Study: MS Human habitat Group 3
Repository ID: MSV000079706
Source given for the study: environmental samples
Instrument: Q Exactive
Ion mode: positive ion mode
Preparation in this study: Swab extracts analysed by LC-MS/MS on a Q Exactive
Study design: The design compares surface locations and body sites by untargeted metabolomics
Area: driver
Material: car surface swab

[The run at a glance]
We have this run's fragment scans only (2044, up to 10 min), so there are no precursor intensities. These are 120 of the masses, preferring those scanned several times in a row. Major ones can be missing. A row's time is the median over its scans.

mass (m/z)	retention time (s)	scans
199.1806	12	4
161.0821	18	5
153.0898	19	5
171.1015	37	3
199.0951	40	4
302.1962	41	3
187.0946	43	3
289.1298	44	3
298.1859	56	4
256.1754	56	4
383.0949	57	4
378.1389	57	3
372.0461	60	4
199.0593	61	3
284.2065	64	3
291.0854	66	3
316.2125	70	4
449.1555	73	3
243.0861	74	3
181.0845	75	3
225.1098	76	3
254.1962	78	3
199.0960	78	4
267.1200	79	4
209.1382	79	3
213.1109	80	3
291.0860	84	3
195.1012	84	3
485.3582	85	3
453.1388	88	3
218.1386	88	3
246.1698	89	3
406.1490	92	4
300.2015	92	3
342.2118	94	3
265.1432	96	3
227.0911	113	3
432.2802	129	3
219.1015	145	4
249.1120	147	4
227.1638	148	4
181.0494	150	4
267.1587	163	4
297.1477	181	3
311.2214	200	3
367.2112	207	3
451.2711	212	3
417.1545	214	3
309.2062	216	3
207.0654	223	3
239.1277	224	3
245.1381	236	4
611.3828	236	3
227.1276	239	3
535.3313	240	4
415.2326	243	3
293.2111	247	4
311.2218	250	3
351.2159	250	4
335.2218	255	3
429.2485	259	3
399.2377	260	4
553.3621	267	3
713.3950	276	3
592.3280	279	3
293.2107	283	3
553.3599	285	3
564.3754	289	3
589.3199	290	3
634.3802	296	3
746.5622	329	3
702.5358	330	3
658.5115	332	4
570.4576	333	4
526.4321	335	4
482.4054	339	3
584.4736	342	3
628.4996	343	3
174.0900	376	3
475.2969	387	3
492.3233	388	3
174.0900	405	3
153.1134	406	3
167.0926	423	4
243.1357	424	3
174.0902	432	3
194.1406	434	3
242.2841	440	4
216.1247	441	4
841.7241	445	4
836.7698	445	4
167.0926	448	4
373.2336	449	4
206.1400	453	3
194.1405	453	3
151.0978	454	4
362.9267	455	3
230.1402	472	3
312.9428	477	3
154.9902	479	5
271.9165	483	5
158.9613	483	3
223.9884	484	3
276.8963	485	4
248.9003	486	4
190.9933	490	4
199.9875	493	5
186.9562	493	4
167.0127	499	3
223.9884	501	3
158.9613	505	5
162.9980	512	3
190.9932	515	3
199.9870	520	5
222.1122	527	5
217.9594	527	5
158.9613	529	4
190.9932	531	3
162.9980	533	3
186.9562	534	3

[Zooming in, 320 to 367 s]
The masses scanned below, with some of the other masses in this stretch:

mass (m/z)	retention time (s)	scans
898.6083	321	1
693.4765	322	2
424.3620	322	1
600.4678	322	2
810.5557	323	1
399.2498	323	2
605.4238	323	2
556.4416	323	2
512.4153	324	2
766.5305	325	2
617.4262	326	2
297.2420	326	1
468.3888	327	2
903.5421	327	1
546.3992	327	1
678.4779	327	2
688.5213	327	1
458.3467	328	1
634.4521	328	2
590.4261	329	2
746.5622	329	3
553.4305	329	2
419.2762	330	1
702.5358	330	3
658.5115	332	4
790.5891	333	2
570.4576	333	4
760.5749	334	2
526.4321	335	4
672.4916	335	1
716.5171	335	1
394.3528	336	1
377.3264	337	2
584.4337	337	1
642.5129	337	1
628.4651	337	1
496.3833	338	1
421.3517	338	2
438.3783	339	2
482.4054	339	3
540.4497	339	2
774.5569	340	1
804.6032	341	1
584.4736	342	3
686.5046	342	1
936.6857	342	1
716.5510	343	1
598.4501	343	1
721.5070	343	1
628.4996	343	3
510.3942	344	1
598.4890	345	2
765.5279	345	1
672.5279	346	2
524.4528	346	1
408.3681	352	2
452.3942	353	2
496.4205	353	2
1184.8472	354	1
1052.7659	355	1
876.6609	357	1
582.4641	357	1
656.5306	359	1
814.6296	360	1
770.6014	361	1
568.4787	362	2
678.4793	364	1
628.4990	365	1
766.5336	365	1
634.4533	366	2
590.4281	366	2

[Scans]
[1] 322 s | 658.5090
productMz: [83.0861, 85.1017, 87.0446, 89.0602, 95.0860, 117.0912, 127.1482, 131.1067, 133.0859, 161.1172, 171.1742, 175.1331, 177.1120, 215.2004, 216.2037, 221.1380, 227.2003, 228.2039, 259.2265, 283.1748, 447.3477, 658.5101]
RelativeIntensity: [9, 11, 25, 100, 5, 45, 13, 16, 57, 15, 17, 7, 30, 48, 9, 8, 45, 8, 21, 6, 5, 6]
Assigned ions: 215.2004 C13H27O2+, 117.0912 C6H13O2+, 89.0602 C4H9O2+. Likely formula C33H68O11 ([M+NH4]+, ion C33H72NO11+). Class: Organooxygen compounds.
Chance of each structure for C33H68O11 [M+NH4]+: CCCCCCCCCOCCOCCOCCOCCOCCOCCOCCOCCOCCOCCOCCCC (in silico): 19%; C13-Alcohol-10-ethoxylate, CCCCCCCCCCCCCOCCOCCOCCOCCOCCOCCOCCOCCOCCOCCO: 5%; not listed: 76%

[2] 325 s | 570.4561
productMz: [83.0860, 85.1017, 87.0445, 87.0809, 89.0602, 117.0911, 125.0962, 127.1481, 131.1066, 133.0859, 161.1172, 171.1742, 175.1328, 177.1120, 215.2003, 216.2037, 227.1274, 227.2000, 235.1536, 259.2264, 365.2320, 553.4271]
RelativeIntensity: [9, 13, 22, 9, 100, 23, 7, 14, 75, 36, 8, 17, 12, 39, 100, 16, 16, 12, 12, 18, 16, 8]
Likely formula C29H60O9 ([M+NH4]+, ion C29H64NO9+). Class: Organooxygen compounds.

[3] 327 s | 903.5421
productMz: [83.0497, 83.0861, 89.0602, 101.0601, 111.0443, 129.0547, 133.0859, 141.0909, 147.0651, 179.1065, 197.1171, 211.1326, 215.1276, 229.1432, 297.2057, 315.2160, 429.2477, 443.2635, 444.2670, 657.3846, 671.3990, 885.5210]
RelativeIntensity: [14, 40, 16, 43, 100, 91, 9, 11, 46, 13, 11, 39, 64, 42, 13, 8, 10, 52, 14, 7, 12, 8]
Best ion formula, uncertain: C45H79N2O16+.
Chance of each structure for C45H75NO16 [M+NH4]+: CC1CCC2(NC1)OC1CC3C4CCC5CC(OC6OC(CO)C(O)C(OC7OC(CO)C(O)C(O)C7O)C6OC6OC(C)C(O)C(O)C6O)CCC5(C)C4CCC3(C)C1C2C: 14%; CC1CCC2(NC1)OC1CC3C4CCC5C(OC6OC(CO)C(O)C(OC7OC(C)C(O)C(O)C7O)C6OC6OC(CO)C(O)C(O)C6O)CCCC5(C)C4CCC3(C)C1C2C: 9%; not listed: 77%

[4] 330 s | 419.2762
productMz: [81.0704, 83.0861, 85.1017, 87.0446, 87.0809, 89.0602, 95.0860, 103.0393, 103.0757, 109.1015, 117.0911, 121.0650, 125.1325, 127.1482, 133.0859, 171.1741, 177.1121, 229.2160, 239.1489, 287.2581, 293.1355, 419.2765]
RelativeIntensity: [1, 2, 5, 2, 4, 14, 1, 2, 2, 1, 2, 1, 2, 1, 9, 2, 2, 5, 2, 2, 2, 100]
Likely formula C23H40O5 ([M+Na]+, ion C23H40NaO5+). This ion alone may not settle the call.

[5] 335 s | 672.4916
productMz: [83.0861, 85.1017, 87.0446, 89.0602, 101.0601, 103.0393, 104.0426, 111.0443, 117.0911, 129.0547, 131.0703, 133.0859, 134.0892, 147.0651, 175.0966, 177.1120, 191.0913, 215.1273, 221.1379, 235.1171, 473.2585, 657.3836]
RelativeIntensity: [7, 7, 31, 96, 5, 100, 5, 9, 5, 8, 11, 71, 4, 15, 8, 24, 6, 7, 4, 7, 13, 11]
Assigned product ions: 473.2585 C20H41O12+, 177.1120 C8H17O4+, 147.0651 C6H11O4+, 103.0393 C4H7O3+, 89.0602 C4H9O2+, 87.0446 C4H7O2+. Likely formula C33H66O12 ([M+NH4]+, ion C33H70NO12+).

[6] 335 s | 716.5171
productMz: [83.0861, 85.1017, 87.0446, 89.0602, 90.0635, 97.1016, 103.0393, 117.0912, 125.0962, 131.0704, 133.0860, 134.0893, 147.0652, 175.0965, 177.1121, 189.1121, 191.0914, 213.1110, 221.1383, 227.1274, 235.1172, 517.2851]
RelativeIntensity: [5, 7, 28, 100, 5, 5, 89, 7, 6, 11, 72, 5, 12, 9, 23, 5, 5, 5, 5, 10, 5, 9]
Likely formula C35H70O13 ([M+NH4]+, ion C35H74NO13+). Class: Carboxylic acids and derivatives.
Chance of each structure for C35H70O13 [M+NH4]+: CCCCCCCCCCCCCOCCOCCOCCOCCOCCOCCOCCOCCOCCOCCOCC(=O)O: 23%; CCCCCCCCCOCCOCCOCCOCCOCCOCCOCCOCCOCCOCCOCC(=O)OC(C)(C)C (in silico): 5%; not listed: 72%

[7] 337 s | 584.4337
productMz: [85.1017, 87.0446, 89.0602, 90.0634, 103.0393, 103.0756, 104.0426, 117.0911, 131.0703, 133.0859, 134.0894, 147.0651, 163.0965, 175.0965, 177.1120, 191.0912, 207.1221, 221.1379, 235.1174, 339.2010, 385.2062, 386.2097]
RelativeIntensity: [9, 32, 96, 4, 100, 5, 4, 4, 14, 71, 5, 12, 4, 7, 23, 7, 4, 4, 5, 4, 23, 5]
Assigned ions: 385.2062 C16H33O10+, 177.1120 C8H17O4+, 131.0703 C6H11O3+, 103.0393 C4H7O3+, 89.0602 C4H9O2+, 87.0446 C4H7O2+. Tentatively CCCCCCCCCCCCCOCCOCCOCCOCCOCCOCCOCCOCC(=O)O or a related isomer (C29H58O10, [M+NH4]+). Class: Carboxylic acids and derivatives.
Chance of each structure for C29H58O10 [M+NH4]+: CCCCCCCCCCCCCOCCOCCOCCOCCOCCOCCOCCOCC(=O)O: 41%; not listed: 59%

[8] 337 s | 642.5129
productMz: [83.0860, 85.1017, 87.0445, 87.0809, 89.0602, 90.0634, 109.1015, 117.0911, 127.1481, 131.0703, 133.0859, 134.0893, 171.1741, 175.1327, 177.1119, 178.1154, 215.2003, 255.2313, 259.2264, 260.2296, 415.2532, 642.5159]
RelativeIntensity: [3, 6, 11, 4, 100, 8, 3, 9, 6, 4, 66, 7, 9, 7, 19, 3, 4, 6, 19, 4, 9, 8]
Assigned ions: 415.2532 C18H39O10+, 259.2264 C15H31O3+, 177.1119 C8H17O4+, 117.0911 C6H13O2+, 89.0602 C4H9O2+, 87.0445 C4H7O2+. Likely formula C33H68O10 ([M+NH4]+, ion C33H72NO10+). Class: Organooxygen compounds.
Chance of each structure for C33H68O10 [M+NH4]+: CCCCCCCCCCCCCCCOCCOCCOCCOCCOCCOCCOCCOCCOCCO: 51%; not listed: 49%

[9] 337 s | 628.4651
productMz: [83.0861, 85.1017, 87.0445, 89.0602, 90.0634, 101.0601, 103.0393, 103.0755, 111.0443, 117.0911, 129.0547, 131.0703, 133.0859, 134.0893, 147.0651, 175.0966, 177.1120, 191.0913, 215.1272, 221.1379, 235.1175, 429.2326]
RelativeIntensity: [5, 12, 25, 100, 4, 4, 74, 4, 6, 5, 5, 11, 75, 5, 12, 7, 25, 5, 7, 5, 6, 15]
Likely formula C31H62O11 ([M+NH4]+, ion C31H66NO11+). Class: Carboxylic acids and derivatives. This scan alone may not settle the call.
Chance of each structure for C31H62O11 [M+NH4]+: CCCCCCCCCCCCCOCCOCCOCCOCCOCCOCCOCCOCCOCC(=O)O: 46%; not listed: 54%

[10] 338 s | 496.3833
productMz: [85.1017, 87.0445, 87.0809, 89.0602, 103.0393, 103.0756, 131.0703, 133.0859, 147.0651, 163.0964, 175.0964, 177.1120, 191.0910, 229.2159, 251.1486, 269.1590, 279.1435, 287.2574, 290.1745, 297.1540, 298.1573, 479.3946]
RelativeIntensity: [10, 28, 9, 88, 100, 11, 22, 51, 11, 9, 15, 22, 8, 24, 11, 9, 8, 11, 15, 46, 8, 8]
Fragment formulas: 297.1540 C12H25O8+, 103.0393 C4H7O3+, 89.0602 C4H9O2+, 87.0445 C4H7O2+. Likely formula C25H50O8 ([M+NH4]+, ion C25H54NO8+).
Chance of each structure for C25H50O8 [M+NH4]+: CCCCCCCCCCCCCOCCOCCOCCOCCOCCOCC(=O)O: 7%; CCCCCCCCCCCCCOC(=O)COCCOCCOCCOCCOCCO (in silico): 3%; not listed: 90%

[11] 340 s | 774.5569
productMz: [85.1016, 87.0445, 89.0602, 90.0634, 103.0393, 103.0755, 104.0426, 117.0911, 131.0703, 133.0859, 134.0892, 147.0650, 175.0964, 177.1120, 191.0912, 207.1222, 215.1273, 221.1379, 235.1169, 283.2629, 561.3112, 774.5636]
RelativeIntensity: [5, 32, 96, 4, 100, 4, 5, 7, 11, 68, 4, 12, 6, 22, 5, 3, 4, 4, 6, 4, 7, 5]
Likely formula C38H76O14 ([M+NH4]+, ion C38H80NO14+). Class: Carboxylic acids and derivatives.
Chance of each structure for C38H76O14 [M+NH4]+: CCCCCCCCCCCCCCOCCOCCOCCOCCOCCOCCOCCOCCOCCOCCOCCOCC(=O)O: 20%; CCCCCCCCCCCCCCOC(=O)COCCOCCOCCOCCOCCOCCOCCOCCOCCOCCOCCO (in silico): 8%; CCCCCCCCCCOCCOCCOCCOCCOCCOCCOCCOCCOCCOCCOCCOCC(=O)OC(C)(C)C: 7%; not listed: 65%

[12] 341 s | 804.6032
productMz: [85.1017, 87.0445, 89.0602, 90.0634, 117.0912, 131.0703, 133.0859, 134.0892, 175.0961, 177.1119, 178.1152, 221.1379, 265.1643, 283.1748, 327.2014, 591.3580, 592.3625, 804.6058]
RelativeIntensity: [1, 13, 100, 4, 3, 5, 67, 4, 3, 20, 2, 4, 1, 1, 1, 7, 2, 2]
Peaks explained: 591.3580 C26H55O14+, 221.1379 C10H21O5+, 177.1119 C8H17O4+, 131.0703 C6H11O3+, 89.0602 C4H9O2+, 87.0445 C4H7O2+. Best ion formula, uncertain: C40H86NO14+. Class: Organooxygen compounds.
Chance of each structure for C40H82O14 [M+NH4]+: CCCCCCCCCCCCCCOCCOCCOCCOCCOCCOCCOCCOCCOCCOCCOCCOCCOCCO: 42%; not listed: 58%

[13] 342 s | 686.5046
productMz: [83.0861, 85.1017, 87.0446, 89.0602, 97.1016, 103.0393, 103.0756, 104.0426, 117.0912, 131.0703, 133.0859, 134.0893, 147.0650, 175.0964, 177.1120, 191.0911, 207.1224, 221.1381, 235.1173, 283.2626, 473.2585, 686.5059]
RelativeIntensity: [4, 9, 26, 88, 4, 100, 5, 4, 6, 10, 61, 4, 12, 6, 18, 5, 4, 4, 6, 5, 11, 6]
Likely formula C34H68O12 ([M+NH4]+, ion C34H72NO12+). Class: Carboxylic acids and derivatives.
Chance of each structure for C34H68O12 [M+NH4]+: CCCCCCCCCCCCCCOCCOCCOCCOCCOCCOCCOCCOCCOCCOCC(=O)O: 11%; CCCCCCCCCCOCCOCCOCCOCCOCCOCCOCCOCCOCCOCC(=O)OC(C)(C)C: 7%; CCCCCCCCCCCCCCOC(=O)COCCOCCOCCOCCOCCOCCOCCOCCOCCO (in silico): 5%; not listed: 77%

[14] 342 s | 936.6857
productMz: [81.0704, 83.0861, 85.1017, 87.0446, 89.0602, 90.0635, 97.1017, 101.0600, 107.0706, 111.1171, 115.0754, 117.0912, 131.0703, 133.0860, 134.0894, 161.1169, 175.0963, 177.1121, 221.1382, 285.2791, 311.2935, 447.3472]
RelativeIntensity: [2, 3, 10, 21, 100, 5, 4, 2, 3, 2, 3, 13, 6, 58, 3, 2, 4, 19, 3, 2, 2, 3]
Tentatively CCCCCCCCCCCCCCOCCOCCOCCOCCOCCOCCOCCOCCOCCOCCOCCOCCOCCOCCOCCOCCO or a related isomer (C46H94O17, [M+NH4]+). This scan alone may not settle the call.
Chance of each structure for C46H94O17 [M+NH4]+: CCCCCCCCCCCCCCOCCOCCOCCOCCOCCOCCOCCOCCOCCOCCOCCOCCOCCOCCOCCOCCO: 33%; not listed: 67%

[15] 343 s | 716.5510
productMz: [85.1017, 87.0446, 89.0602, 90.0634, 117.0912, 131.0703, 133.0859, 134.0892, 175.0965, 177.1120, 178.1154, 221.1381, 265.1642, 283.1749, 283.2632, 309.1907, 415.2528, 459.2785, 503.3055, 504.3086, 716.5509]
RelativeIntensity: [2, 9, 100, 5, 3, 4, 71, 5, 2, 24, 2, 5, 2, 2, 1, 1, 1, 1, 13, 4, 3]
Likely formula C36H74O12 ([M+NH4]+, ion C36H78NO12+). Class: Organooxygen compounds.
Chance of each structure for C36H74O12 [M+NH4]+: CCCCCCCCCCCCCCOCCOCCOCCOCCOCCOCCOCCOCCOCCOCCOCCO: 46%; not listed: 54%

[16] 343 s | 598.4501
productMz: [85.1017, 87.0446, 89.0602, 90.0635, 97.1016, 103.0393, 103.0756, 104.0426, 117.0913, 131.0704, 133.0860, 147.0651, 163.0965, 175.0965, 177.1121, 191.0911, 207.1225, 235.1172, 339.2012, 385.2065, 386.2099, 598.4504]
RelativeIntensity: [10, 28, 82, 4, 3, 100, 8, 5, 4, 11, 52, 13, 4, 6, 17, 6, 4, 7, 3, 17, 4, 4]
Fragment formulas: 103.0393 C4H7O3+, 89.0602 C4H9O2+. Likely formula C30H60O10 ([M+NH4]+, ion C30H64NO10+). Class: Carboxylic acids and derivatives.

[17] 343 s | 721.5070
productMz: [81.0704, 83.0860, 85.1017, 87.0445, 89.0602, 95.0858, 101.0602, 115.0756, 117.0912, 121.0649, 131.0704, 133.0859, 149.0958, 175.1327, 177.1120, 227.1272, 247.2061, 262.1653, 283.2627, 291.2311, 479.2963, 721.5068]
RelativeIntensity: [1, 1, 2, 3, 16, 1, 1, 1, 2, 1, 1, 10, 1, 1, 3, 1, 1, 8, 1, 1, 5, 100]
Elutes with scan 11, and the two masses fit one molecule, C38H76O14, as [M+NH4]+ there and [M+H-2H2O]+ here. From this scan alone: Best ion formula, uncertain: C36H74NaO12+. This ion alone may not settle the call.

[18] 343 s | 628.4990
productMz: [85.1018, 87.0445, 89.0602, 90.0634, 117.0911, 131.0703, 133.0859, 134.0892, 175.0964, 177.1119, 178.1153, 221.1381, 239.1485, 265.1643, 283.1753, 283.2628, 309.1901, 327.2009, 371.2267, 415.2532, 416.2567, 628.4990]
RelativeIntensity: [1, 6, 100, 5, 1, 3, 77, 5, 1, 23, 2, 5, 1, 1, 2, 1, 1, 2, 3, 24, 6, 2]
Fragments: 415.2532 C18H39O10+, 89.0602 C4H9O2+. Likely formula C32H66O10 ([M+NH4]+, ion C32H70NO10+). Class: Organooxygen compounds.
Chance of each structure for C32H66O10 [M+NH4]+: CCCCCCCCCCCCCCOCCOCCOCCOCCOCCOCCOCCOCCOCCO: 50%; not listed: 50%

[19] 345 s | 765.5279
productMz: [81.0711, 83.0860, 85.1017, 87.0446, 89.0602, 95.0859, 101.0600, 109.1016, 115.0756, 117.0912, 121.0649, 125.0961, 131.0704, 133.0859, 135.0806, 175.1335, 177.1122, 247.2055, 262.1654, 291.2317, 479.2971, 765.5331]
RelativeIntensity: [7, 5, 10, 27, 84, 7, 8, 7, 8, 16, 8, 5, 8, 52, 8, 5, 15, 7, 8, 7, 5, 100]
Likely formula C38H78O13 ([M+Na]+, ion C38H78NaO13+). This ion alone may not settle the call.

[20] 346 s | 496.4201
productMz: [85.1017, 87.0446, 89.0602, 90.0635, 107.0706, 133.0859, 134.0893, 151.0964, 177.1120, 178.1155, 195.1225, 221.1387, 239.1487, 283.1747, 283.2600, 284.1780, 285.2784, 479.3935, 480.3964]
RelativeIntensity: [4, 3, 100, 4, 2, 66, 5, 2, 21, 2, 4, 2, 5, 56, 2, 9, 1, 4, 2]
Fragment formulas: 283.1747 C12H27O7+, 239.1487 C10H23O6+. Likely formula C26H54O7 ([M+NH4]+, ion C26H58NO7+). Class: Organooxygen compounds.

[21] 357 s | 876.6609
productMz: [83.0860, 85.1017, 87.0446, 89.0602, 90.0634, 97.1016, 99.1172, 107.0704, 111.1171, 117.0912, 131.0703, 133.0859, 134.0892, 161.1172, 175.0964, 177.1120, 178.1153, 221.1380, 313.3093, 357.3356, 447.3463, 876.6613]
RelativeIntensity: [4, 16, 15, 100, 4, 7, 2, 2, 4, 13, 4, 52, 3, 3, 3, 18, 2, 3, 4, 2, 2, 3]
Fragment formulas: 177.1120 C8H17O4+, 117.0912 C6H13O2+, 97.1016 C7H13+, 89.0602 C4H9O2+, 87.0446 C4H7O2+, 85.1017 C6H13+. Likely formula C44H90O15 ([M+NH4]+, ion C44H94NO15+). Class: Organooxygen compounds.
Chance of each structure for C44H90O15 [M+NH4]+: CCCCCCCCCCCCCCCCOCCOCCOCCOCCOCCOCCOCCOCCOCCOCCOCCOCCOCCOCCO: 43%; not listed: 57%

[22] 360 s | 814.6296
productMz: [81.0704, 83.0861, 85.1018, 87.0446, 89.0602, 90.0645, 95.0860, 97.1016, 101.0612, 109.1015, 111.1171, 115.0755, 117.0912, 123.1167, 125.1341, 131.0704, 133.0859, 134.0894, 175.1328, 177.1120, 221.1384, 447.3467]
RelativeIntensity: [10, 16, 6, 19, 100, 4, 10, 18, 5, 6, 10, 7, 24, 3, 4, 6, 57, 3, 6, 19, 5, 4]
Likely formula C42H84O13 ([M+NH4]+, ion C42H88NO13+). Class: Organooxygen compounds.
Chance of each structure for C42H84O13 [M+NH4]+: CCCCCCCCC=CCCCCCCCCOCCOCCOCCOCCOCCOCCOCCOCCOCCOCCOCCOCCO (in silico): 14%; not listed: 86%

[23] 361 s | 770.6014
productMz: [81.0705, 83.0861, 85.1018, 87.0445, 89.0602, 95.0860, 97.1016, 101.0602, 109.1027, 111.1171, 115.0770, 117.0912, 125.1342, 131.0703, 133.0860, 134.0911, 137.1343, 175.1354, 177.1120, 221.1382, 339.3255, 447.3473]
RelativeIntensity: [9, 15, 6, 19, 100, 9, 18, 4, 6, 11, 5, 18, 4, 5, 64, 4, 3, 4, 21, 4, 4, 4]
Likely formula C40H80O12 ([M+NH4]+, ion C40H84NO12+). This scan alone may not settle the call.
Chance of each structure for C40H80O12 [M+NH4]+: CCCCCCCCC=CCCCCCCCCOCCOCCOCCOCCOCCOCCOCCOCCOCCOCCOCCO (in silico): 18%; not listed: 82%

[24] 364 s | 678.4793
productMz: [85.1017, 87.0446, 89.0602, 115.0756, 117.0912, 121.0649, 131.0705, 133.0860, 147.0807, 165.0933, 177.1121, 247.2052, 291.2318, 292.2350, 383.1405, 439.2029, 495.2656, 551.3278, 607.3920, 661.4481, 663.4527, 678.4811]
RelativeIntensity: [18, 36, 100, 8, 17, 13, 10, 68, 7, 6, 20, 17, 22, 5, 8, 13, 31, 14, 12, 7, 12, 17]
Composition C35H68NO11+; not identified further.

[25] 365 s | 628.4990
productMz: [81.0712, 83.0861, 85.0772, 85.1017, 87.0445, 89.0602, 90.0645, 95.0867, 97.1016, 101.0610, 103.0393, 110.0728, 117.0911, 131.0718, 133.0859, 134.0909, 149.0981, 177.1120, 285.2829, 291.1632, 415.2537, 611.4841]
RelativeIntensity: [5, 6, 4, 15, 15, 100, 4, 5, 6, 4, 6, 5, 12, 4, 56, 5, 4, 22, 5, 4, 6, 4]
Peaks explained: 177.1120 C8H17O4+, 89.0602 C4H9O2+. Likely formula C32H66O10 ([M+NH4]+, ion C32H70NO10+). Class: Organooxygen compounds.
Chance of each structure for C32H66O10 [M+NH4]+: CCCCCCCCCCCCCCOCCOCCOCCOCCOCCOCCOCCOCCOCCO: 50%; not listed: 50%

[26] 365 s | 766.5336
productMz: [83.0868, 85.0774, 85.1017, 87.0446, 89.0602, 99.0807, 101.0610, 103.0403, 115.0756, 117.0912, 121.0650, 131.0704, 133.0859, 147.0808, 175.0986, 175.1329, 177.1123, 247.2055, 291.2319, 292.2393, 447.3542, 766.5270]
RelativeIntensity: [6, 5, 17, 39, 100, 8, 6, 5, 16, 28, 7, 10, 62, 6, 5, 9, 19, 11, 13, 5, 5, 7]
Assigned product ions: 117.0912 C6H13O2+, 89.0602 C4H9O2+, 87.0446 C4H7O2+. Likely formula C39H72O13 ([M+NH4]+, ion C39H76NO13+). Class: Phenol ethers.
Chance of each structure for C39H72O13 [M+NH4]+: CCCCCCCCCc1ccc(OCCOCCOCCOCCOCCOCCOCCOCCOCCOCCOCCOCCO)cc1: 47%; not listed: 53%

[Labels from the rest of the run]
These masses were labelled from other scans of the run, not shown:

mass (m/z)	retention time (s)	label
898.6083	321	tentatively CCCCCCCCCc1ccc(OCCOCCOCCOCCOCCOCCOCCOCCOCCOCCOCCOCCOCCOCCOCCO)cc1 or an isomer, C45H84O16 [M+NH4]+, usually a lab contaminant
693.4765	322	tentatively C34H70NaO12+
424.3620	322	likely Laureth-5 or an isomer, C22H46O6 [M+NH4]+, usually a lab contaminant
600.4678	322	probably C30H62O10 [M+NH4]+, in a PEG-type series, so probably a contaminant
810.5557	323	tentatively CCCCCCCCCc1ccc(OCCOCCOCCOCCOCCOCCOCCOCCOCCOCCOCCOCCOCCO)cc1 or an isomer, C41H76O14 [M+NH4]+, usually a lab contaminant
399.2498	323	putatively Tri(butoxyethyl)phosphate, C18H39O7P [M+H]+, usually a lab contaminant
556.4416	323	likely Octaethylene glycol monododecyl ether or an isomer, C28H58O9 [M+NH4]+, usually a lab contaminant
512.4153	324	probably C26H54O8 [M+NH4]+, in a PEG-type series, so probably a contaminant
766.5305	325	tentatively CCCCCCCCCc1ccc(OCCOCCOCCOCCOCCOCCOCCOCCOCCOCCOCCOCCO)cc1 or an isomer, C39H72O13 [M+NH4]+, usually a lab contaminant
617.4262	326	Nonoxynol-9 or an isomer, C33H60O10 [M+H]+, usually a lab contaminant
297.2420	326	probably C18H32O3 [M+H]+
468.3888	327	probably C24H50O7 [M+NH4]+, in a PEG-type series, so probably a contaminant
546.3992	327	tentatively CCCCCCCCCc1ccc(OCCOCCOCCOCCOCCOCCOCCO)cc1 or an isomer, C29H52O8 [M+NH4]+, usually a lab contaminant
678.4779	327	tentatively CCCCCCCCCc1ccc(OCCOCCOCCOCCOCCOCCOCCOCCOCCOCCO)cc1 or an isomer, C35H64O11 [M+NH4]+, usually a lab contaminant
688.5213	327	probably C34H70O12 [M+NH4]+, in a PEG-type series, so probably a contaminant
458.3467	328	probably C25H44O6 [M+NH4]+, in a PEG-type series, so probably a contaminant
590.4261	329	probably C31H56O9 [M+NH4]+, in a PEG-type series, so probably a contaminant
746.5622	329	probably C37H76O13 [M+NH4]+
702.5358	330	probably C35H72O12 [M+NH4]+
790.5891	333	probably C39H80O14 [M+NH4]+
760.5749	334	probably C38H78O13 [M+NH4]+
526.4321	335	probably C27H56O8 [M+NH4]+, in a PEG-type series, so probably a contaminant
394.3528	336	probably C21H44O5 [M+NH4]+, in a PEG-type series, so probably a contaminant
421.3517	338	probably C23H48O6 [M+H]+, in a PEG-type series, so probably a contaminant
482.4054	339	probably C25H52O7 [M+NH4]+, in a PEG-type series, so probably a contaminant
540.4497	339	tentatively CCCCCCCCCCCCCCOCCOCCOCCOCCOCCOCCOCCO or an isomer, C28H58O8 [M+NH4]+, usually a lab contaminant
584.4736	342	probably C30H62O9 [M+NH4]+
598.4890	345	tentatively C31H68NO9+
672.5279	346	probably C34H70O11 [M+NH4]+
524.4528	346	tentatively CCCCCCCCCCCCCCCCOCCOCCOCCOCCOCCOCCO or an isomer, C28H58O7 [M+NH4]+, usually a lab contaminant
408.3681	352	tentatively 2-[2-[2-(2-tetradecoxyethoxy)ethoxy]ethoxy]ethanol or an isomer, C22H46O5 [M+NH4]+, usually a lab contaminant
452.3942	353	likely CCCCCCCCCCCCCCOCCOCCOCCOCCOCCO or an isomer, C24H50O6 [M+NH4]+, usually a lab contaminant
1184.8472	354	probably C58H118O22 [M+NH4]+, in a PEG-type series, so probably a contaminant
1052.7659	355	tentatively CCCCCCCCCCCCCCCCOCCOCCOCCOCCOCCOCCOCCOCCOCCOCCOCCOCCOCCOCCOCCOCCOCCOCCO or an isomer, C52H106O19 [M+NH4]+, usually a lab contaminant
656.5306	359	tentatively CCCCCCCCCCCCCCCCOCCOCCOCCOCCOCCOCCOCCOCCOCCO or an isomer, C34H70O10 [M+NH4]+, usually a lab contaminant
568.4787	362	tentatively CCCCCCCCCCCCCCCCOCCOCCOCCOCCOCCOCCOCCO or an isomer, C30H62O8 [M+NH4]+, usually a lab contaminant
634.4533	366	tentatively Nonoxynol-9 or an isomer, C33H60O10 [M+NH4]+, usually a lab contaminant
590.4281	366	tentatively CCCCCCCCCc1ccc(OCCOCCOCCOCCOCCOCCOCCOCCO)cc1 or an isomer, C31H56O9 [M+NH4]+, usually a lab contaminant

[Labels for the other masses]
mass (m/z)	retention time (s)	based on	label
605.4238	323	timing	probably [M+Na]+ of the molecule that gives 600.4678 (C30H62O10), in a PEG-type series, so probably a contaminant
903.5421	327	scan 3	tentatively C45H79N2O16+
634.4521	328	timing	probably [M+NH4]+ of the molecule that gives 617.4262 (Nonoxynol-9 or an isomer), usually a lab contaminant
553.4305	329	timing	probably [M+H]+ of the molecule that gives 570.4576 (C29H60O9), in a PEG-type series, so probably a contaminant
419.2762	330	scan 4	probably C23H40O5 [M+Na]+
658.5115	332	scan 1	probably C33H68O11 [M+NH4]+
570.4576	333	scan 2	probably C29H60O9 [M+NH4]+, in a PEG-type series, so probably a contaminant
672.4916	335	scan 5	probably C33H66O12 [M+NH4]+
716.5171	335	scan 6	probably C35H70O13 [M+NH4]+
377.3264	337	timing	probably [M+H]+ of the molecule that gives 394.3528 (C21H44O5), in a PEG-type series, so probably a contaminant
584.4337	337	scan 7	tentatively CCCCCCCCCCCCCOCCOCCOCCOCCOCCOCCOCCOCC(=O)O or an isomer, C29H58O10 [M+NH4]+, usually a lab contaminant
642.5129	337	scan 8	probably C33H68O10 [M+NH4]+
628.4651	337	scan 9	probably C31H62O11 [M+NH4]+
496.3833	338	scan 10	probably C25H50O8 [M+NH4]+
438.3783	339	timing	probably [M+NH4]+ of the molecule that gives 421.3517 (C23H48O6), in a PEG-type series, so probably a contaminant
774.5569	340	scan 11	probably C38H76O14 [M+NH4]+
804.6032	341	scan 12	tentatively C40H86NO14+
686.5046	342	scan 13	probably C34H68O12 [M+NH4]+
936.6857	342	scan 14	tentatively CCCCCCCCCCCCCCOCCOCCOCCOCCOCCOCCOCCOCCOCCOCCOCCOCCOCCOCCOCCOCCO or an isomer, C46H94O17 [M+NH4]+, usually a lab contaminant
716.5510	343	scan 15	probably C36H74O12 [M+NH4]+
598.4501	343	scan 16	probably C30H60O10 [M+NH4]+
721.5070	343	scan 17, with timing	probably [M+Na]+ of the molecule that gives 716.5510 (C36H74O12)
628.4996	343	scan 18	probably C32H66O10 [M+NH4]+
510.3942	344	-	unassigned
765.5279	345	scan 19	probably C38H78O13 [M+Na]+
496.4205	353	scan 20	probably C26H54O7 [M+NH4]+, in a PEG-type series, so probably a contaminant
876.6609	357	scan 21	probably C44H90O15 [M+NH4]+, in a PEG-type series, so probably a contaminant
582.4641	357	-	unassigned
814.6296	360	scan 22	probably C42H84O13 [M+NH4]+, in a PEG-type series, so probably a contaminant
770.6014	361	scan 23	probably C40H80O12 [M+NH4]+, in a PEG-type series, so probably a contaminant
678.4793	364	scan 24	C35H68NO11+
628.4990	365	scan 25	probably C32H66O10 [M+NH4]+, in a PEG-type series, so probably a contaminant
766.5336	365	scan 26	probably C39H72O13 [M+NH4]+

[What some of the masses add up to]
- At 322 s, 2 masses probably come from one molecule, C30H62O10, in a PEG-type series, so probably a contaminant: 600.4678 [M+NH4]+ and 605.4238 [M+Na]+.
- At 326 s, 2 masses probably come from one molecule, Nonoxynol-9 or an isomer (C33H60O10), usually a lab contaminant: 617.4262 [M+H]+ and 634.4521 [M+NH4]+.
- At 333 s, 2 masses probably come from one molecule, C29H60O9, in a PEG-type series, so probably a contaminant: 570.4576 [M+NH4]+ and 553.4305 [M+H]+.
- At 336 s, 2 masses probably come from one molecule, C21H44O5, in a PEG-type series, so probably a contaminant: 394.3528 [M+NH4]+ and 377.3264 [M+H]+.
- At 338 s, 2 masses probably come from one molecule, C23H48O6, in a PEG-type series, so probably a contaminant: 421.3517 [M+H]+ and 438.3783 [M+NH4]+.
- At 343 s, 2 masses probably come from one molecule, C36H74O12: 716.5510 [M+NH4]+ and 721.5070 [M+Na]+.